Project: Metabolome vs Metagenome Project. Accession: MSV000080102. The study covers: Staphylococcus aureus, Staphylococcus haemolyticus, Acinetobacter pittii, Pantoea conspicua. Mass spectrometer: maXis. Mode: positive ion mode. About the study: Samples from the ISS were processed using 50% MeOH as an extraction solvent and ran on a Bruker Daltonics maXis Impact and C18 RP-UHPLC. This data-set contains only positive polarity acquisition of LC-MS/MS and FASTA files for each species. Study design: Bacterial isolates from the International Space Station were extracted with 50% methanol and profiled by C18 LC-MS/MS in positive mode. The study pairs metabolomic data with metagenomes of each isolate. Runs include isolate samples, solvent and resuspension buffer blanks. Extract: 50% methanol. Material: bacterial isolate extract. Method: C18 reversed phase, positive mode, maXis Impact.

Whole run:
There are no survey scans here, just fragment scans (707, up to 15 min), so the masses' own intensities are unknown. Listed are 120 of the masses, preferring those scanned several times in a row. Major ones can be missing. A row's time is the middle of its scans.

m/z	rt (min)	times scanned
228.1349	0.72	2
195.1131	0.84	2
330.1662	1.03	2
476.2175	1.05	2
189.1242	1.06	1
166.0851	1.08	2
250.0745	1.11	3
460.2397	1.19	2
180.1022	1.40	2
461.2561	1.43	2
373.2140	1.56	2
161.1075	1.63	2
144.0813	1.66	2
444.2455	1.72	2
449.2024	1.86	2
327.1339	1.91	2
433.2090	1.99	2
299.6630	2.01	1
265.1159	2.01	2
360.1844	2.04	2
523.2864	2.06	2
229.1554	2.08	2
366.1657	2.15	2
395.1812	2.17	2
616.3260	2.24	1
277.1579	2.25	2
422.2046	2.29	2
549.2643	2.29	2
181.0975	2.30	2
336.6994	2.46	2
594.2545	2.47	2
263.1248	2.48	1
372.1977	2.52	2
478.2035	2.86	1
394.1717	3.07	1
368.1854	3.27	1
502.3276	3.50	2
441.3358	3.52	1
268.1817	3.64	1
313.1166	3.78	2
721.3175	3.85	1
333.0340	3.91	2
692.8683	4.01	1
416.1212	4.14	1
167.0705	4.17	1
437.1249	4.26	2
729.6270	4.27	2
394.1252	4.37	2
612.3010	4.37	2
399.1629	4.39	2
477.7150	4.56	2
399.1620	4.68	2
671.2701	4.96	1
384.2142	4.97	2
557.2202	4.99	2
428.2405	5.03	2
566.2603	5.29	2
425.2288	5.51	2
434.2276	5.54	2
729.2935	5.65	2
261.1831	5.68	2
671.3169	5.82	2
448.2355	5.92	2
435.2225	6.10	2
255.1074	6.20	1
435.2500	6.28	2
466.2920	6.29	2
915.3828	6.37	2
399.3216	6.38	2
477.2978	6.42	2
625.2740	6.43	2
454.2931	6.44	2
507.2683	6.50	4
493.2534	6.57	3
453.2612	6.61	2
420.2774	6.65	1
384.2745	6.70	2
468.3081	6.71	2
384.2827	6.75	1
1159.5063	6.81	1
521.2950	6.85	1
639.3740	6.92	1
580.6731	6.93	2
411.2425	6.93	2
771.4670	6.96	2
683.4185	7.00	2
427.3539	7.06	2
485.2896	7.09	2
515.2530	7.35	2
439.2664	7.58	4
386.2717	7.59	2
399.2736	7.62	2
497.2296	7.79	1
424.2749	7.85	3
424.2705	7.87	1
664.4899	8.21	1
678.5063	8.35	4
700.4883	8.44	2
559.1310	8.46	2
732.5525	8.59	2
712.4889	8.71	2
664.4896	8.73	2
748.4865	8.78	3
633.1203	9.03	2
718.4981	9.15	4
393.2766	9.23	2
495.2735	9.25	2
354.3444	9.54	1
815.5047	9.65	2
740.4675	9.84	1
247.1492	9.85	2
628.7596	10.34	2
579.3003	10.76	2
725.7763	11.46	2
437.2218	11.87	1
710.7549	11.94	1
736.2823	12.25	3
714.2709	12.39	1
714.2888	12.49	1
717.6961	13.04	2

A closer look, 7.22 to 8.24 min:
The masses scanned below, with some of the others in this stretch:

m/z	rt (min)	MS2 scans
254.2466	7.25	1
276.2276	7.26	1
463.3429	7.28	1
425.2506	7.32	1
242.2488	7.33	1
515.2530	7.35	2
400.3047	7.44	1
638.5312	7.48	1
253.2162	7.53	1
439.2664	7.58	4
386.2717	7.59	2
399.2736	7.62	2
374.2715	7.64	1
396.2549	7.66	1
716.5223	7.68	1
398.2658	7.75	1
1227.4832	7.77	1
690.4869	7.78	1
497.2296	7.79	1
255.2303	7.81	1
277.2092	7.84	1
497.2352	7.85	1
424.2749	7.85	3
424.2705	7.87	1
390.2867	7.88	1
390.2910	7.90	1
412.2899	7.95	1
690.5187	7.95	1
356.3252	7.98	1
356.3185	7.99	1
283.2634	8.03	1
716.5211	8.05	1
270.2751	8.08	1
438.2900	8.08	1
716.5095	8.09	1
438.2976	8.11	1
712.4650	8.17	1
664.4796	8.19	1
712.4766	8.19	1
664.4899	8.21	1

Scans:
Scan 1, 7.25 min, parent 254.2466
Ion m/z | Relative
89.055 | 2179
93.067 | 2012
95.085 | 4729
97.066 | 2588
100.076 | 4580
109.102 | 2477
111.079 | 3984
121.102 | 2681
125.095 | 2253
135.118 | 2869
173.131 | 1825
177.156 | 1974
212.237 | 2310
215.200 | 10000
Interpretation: Mass differences fit C2H2O to 212.237. By mass alone: 100.076 C5H10NO+, 95.085 C7H11+. Formula: undetermined. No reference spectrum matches.

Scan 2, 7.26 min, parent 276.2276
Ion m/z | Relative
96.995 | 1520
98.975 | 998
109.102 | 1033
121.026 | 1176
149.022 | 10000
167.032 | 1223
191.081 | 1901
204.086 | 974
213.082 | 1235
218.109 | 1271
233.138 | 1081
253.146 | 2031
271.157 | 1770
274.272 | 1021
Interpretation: Formula: undetermined. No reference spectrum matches.

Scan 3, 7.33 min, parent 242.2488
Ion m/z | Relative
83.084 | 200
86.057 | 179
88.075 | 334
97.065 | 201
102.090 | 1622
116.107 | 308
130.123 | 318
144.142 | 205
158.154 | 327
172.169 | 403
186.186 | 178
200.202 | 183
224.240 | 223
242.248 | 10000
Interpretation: Ion C15H32NO+, likely [M+H]+ of C15H31NO; structure open. (p = 0.76).
Fragment ions: 83.084 = C6H11+ | 88.075 = C4H10NO+ | 97.065 = C6H9O+ | 102.090 = C5H12NO+ | 116.107 = C6H14NO+ | 130.123 = C7H16NO+ | 158.154 = C9H20NO+ loss of C6H12 | 172.169 = C10H22NO+ loss of C5H10 | 186.186 = C11H24NO+ loss of C4H8 | 242.248 = C15H32NO+ (precursor)

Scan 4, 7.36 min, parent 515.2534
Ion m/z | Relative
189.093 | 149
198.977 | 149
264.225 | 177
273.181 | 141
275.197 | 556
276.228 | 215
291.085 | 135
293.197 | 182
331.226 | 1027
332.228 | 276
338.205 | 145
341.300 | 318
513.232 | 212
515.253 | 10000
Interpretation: Formula: undetermined. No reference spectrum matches.

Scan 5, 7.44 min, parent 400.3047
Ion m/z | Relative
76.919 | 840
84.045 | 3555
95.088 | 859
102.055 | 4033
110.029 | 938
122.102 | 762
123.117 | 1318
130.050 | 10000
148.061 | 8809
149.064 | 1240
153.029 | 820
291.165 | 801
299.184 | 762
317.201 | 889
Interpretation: Ion C22H42NO5+, likely [M+H]+ of C22H41NO5; structure open. (p = 0.73).
Fragment ions: 102.055 = C4H8NO2+ | 123.117 = C9H15+ | 130.050 = C5H8NO3+ | 299.184 = C16H27O5+
Chance of each structure for C22H41NO5 [M+H]+: 2-(heptadecanoylamino)pentanedioic acid, CCCCCCCCCCCCCCCCC(=O)NC(CCC(=O)O)C(=O)O (in silico) (8%) | not listed (92%)

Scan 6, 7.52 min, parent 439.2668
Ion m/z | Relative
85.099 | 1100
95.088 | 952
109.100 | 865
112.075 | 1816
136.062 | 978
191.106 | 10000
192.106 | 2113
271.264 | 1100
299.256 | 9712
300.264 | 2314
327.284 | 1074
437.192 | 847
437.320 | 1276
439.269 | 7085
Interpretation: Formula: undetermined. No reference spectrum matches.

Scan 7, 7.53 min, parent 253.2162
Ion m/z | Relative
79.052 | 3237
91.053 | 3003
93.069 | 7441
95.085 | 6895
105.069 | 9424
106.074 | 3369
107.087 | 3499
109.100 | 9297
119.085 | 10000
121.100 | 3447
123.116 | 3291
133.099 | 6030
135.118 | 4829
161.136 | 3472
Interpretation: The ion is C16H29O2+.

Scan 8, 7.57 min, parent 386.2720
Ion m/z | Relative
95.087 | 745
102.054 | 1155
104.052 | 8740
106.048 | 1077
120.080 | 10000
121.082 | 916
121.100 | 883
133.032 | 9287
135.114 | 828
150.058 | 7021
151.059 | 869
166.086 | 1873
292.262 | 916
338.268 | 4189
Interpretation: Likely the lipid FA 16:1 amide of methionine (C21H39NO3S, [M+H]+). (p = 0.73).
Fragment ions: 102.054 = C4H8NO2+ | 104.052 = C4H10NS+ | 120.080 = C8H10N+ | 133.032 = C5H9O2S+ | 150.058 = C5H12NO2S+ | 166.086 = C9H12NO2+ | 292.262 = C19H34NO+ loss of C2H6O2S | 338.268 = C20H36NO3+ loss of CH4S

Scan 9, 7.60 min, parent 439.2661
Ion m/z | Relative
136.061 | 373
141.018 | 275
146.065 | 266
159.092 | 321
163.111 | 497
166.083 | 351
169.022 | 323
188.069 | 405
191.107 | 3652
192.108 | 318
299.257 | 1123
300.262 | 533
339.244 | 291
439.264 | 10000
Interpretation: By mass alone: 159.092 C10H11N2+. Formula: undetermined. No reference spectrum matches.

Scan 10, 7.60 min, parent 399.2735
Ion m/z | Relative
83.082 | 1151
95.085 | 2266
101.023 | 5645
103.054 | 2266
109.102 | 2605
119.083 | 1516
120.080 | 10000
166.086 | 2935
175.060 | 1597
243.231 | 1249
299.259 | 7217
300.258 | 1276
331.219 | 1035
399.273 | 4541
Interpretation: By mass alone: 120.080 C8H10N+, 109.102 C8H13+, 103.054 C8H7+, 101.023 C4H5O3+, 95.085 C7H11+. Possible markers: 120.080 (phenylalanine immonium). Formula: undetermined. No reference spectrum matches.

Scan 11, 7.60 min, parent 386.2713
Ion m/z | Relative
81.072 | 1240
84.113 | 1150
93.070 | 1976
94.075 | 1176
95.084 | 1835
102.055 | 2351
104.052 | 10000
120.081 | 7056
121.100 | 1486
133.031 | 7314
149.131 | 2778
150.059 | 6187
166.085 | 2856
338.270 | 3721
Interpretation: The ion is C21H40NO3S+. (p = 0.97).
Fragment ions: 93.070 = C7H9+ | 95.084 = C7H11+ | 102.055 = C4H8NO2+ | 104.052 = C4H10NS+ | 120.081 = C8H10N+ | 133.031 = C5H9O2S+ | 150.059 = C5H12NO2S+ | 166.085 = C9H12NO2+ | 338.270 = C20H36NO3+ loss of CH4S

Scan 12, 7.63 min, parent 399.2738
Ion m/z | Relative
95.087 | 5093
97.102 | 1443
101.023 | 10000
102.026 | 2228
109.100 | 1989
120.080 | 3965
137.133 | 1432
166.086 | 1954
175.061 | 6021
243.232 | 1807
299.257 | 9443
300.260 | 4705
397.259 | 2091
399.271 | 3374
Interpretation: By mass alone: 137.133 C10H17+, 120.080 C8H10N+, 101.023 C4H5O3+, 97.102 C7H13+. Possible markers: 120.080 (phenylalanine immonium). Formula: undetermined. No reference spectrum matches.

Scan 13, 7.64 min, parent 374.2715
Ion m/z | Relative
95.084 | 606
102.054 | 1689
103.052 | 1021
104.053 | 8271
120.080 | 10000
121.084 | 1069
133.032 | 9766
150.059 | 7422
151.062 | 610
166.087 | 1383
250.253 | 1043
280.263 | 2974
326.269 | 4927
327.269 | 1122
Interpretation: Ion C20H40NO3S+, likely [M+H]+ of C20H39NO3S; structure open. (p = 0.97).
Fragment ions: 102.054 = C4H8NO2+ | 104.053 = C4H10NS+ | 120.080 = C8H10N+ | 133.032 = C5H9O2S+ | 150.059 = C5H12NO2S+ | 250.253 = C17H32N+ | 280.263 = C18H34NO+ loss of C2H6O2S | 326.269 = C19H36NO3+ loss of CH4S

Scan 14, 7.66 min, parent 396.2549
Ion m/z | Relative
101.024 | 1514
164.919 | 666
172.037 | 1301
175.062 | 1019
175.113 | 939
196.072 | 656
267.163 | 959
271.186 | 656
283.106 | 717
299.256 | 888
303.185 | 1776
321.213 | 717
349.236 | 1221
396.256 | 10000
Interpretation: Comes out with scan 13, and together they fit one molecule, C20H39NO3S, as [M+H]+ there and [M+Na]+ here. Going by this scan only: Best ion formula, uncertain: C25H34NO3+. This scan alone may not settle the call.

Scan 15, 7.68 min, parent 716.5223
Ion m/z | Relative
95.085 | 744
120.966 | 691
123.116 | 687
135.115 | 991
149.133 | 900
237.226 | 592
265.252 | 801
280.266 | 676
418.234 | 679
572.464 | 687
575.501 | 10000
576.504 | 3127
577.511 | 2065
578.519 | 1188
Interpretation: phosphatidylethanolamine; PE 34:2; C39H74NO8P; [M+H]+.
Fragment ions: 95.085 = C7H11+ | 123.116 = C9H15+ | 149.133 = C11H17+ | 265.252 = C18H33O+ | 418.234 = C20H37NO6P+ | 575.501 = C37H67O4+

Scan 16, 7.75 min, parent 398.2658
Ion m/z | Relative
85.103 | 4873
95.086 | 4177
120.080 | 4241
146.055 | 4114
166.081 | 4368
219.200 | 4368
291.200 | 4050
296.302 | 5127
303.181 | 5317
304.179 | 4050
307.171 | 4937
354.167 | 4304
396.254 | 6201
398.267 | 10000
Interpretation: The ion is C23H37NNaO3+. Another ion of the same compound would help confirm this.

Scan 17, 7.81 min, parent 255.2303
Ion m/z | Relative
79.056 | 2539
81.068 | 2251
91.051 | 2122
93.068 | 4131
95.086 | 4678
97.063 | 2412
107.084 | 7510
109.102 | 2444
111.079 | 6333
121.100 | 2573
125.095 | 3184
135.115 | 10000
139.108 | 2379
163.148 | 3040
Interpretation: Best ion formula, uncertain: C16H31O2+. This scan alone may not settle the call. Much of the strong signal is not assigned to this ion.

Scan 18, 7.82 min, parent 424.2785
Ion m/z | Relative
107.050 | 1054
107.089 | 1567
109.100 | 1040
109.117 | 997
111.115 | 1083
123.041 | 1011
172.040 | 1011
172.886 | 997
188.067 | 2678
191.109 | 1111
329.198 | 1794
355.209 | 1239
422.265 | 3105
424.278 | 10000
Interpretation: By mass alone: 107.050 C7H7O+. Formula: undetermined. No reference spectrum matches.

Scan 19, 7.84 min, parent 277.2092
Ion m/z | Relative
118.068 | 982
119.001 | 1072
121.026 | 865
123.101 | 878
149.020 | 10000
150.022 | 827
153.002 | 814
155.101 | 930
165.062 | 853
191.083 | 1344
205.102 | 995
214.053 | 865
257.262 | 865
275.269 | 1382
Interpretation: Formula: undetermined. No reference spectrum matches.

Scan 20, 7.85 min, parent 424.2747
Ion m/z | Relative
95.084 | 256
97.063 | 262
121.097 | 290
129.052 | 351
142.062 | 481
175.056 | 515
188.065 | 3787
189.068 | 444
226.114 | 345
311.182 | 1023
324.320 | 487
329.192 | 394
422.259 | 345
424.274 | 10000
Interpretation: Formula: undetermined. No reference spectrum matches.

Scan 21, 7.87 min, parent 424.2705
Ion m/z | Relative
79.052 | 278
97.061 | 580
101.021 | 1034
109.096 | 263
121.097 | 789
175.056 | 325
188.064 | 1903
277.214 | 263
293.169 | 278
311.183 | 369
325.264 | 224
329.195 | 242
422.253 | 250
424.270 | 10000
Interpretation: By mass alone: 121.097 C4H13N2O2+. Formula: undetermined. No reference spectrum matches.

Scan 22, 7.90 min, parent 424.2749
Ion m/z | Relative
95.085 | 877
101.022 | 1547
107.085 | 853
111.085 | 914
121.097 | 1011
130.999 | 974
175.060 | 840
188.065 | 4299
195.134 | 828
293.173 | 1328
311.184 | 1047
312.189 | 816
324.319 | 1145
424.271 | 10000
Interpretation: By mass alone: 107.085 C8H11+, 101.022 C4H5O3+, 95.085 C7H11+. Formula: undetermined. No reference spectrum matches.

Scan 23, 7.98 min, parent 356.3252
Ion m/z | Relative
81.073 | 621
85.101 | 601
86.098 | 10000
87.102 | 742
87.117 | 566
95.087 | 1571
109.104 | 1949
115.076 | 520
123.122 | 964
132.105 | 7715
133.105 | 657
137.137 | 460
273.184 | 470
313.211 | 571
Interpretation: By mass alone: 87.117 C6H15+, 85.101 C6H13+. Formula: undetermined. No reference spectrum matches.

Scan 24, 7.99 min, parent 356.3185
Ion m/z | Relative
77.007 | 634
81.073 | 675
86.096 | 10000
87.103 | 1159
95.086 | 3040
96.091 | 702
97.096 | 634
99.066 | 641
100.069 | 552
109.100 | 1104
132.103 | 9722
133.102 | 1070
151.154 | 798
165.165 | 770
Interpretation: Best ion formula, uncertain: C21H42NO3+. This scan alone may not settle the call. (p = 0.85).
Fragment ions: 86.096 = C5H12N+ | 95.086 = C7H11+ | 109.100 = C8H13+ | 133.102 = C10H13+
Chance of each structure for C21H41NO3 [M+H]+: GABA-C17:0, CCCCCCCCCCCCCCCCC(=O)NCCCC(=O)O (in silico) (7%) | not listed (93%)

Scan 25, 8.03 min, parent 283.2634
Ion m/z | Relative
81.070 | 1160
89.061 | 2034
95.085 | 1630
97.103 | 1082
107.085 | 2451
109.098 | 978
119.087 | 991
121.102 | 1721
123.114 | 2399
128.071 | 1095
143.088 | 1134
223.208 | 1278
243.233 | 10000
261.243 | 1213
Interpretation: Best ion formula, uncertain: C18H35O2+. (p = 0.88).
Fragment ions: 81.070 = C6H9+ | 95.085 = C7H11+ | 107.085 = C8H11+ | 121.102 = C9H13+ | 243.233 = C15H31O2+ loss of C3H4

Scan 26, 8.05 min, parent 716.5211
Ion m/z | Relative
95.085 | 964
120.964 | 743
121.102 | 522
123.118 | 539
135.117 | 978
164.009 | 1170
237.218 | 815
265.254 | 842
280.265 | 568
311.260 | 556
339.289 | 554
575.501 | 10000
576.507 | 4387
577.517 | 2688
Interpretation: Level 3: PE 34:2 | C39H74NO8P | [M+H]+.
Fragment ions: 95.085 = C7H11+ | 121.102 = C9H13+ | 135.117 = C10H15+ | 339.289 = C21H39O3+ | 575.501 = C37H67O4+ | 577.517 = C37H69O4+

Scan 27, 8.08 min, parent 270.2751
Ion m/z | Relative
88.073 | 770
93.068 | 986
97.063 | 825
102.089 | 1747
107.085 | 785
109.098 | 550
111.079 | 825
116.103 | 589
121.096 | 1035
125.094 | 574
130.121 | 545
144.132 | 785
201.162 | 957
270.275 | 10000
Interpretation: Formula: undetermined. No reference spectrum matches.

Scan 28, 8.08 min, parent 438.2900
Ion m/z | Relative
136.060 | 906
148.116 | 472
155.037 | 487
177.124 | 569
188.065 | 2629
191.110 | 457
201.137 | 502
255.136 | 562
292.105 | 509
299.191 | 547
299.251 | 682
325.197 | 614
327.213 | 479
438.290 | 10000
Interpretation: Formula: undetermined. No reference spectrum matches.

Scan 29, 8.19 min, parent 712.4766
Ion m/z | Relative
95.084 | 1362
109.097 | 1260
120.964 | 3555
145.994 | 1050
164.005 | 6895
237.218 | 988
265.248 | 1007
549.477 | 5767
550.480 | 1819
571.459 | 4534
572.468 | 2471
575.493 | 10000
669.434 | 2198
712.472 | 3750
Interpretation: Mass differences fit C2H8NO4P to 571.459. Formula: undetermined. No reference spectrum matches.

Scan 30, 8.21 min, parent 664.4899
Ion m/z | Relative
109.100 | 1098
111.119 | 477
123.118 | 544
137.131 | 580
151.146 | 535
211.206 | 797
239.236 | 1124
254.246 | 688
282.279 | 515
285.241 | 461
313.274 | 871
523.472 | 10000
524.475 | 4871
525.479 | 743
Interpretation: [M+H]+ of PE 30:0, C35H70NO8P (rule-based lipid annotation).
Fragment ions: 211.206 = C14H27O+ | 239.236 = C16H31O+ | 254.246 = C16H32NO+ | 282.279 = C18H36NO+ | 285.241 = C17H33O3+ | 313.274 = C19H37O3+ | 523.472 = C33H63O4+

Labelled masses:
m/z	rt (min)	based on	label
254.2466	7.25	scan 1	unknown
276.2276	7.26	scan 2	unknown
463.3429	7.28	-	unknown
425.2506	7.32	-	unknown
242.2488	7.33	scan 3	probably C15H31NO [M+H]+
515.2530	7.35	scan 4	unknown
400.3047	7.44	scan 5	probably C22H41NO5 [M+H]+
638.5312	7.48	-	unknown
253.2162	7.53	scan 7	probably C16H29O2+
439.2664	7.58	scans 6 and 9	unknown
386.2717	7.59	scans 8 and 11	likely FA 16:1 amide of methionine, C21H39NO3S [M+H]+
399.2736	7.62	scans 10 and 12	unknown
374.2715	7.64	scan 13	probably C20H39NO3S [M+H]+
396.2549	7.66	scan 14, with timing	tentatively C25H34NO3+, though it may just be [M+Na]+ of the molecule that gives 374.2715 (C20H39NO3S)
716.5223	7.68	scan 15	PE 34:2, C39H74NO8P [M+H]+
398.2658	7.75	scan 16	probably C23H37NNaO3+
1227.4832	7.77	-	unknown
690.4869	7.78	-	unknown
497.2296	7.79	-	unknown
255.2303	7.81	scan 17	tentatively C16H31O2+ (the spectrum may be mixed)
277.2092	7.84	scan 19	unknown
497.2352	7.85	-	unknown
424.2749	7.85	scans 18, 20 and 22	unknown
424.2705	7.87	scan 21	unknown
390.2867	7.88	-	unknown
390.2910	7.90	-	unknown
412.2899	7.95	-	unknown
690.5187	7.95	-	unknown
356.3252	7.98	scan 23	unknown
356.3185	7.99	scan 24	tentatively C21H42NO3+
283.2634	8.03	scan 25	tentatively C18H35O2+
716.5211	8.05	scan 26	PE 34:2, C39H74NO8P [M+H]+
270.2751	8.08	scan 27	unknown
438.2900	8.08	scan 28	unknown
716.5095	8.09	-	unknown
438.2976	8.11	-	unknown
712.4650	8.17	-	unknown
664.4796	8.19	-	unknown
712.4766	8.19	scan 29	unknown
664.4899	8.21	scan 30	PE 30:0, C35H70NO8P [M+H]+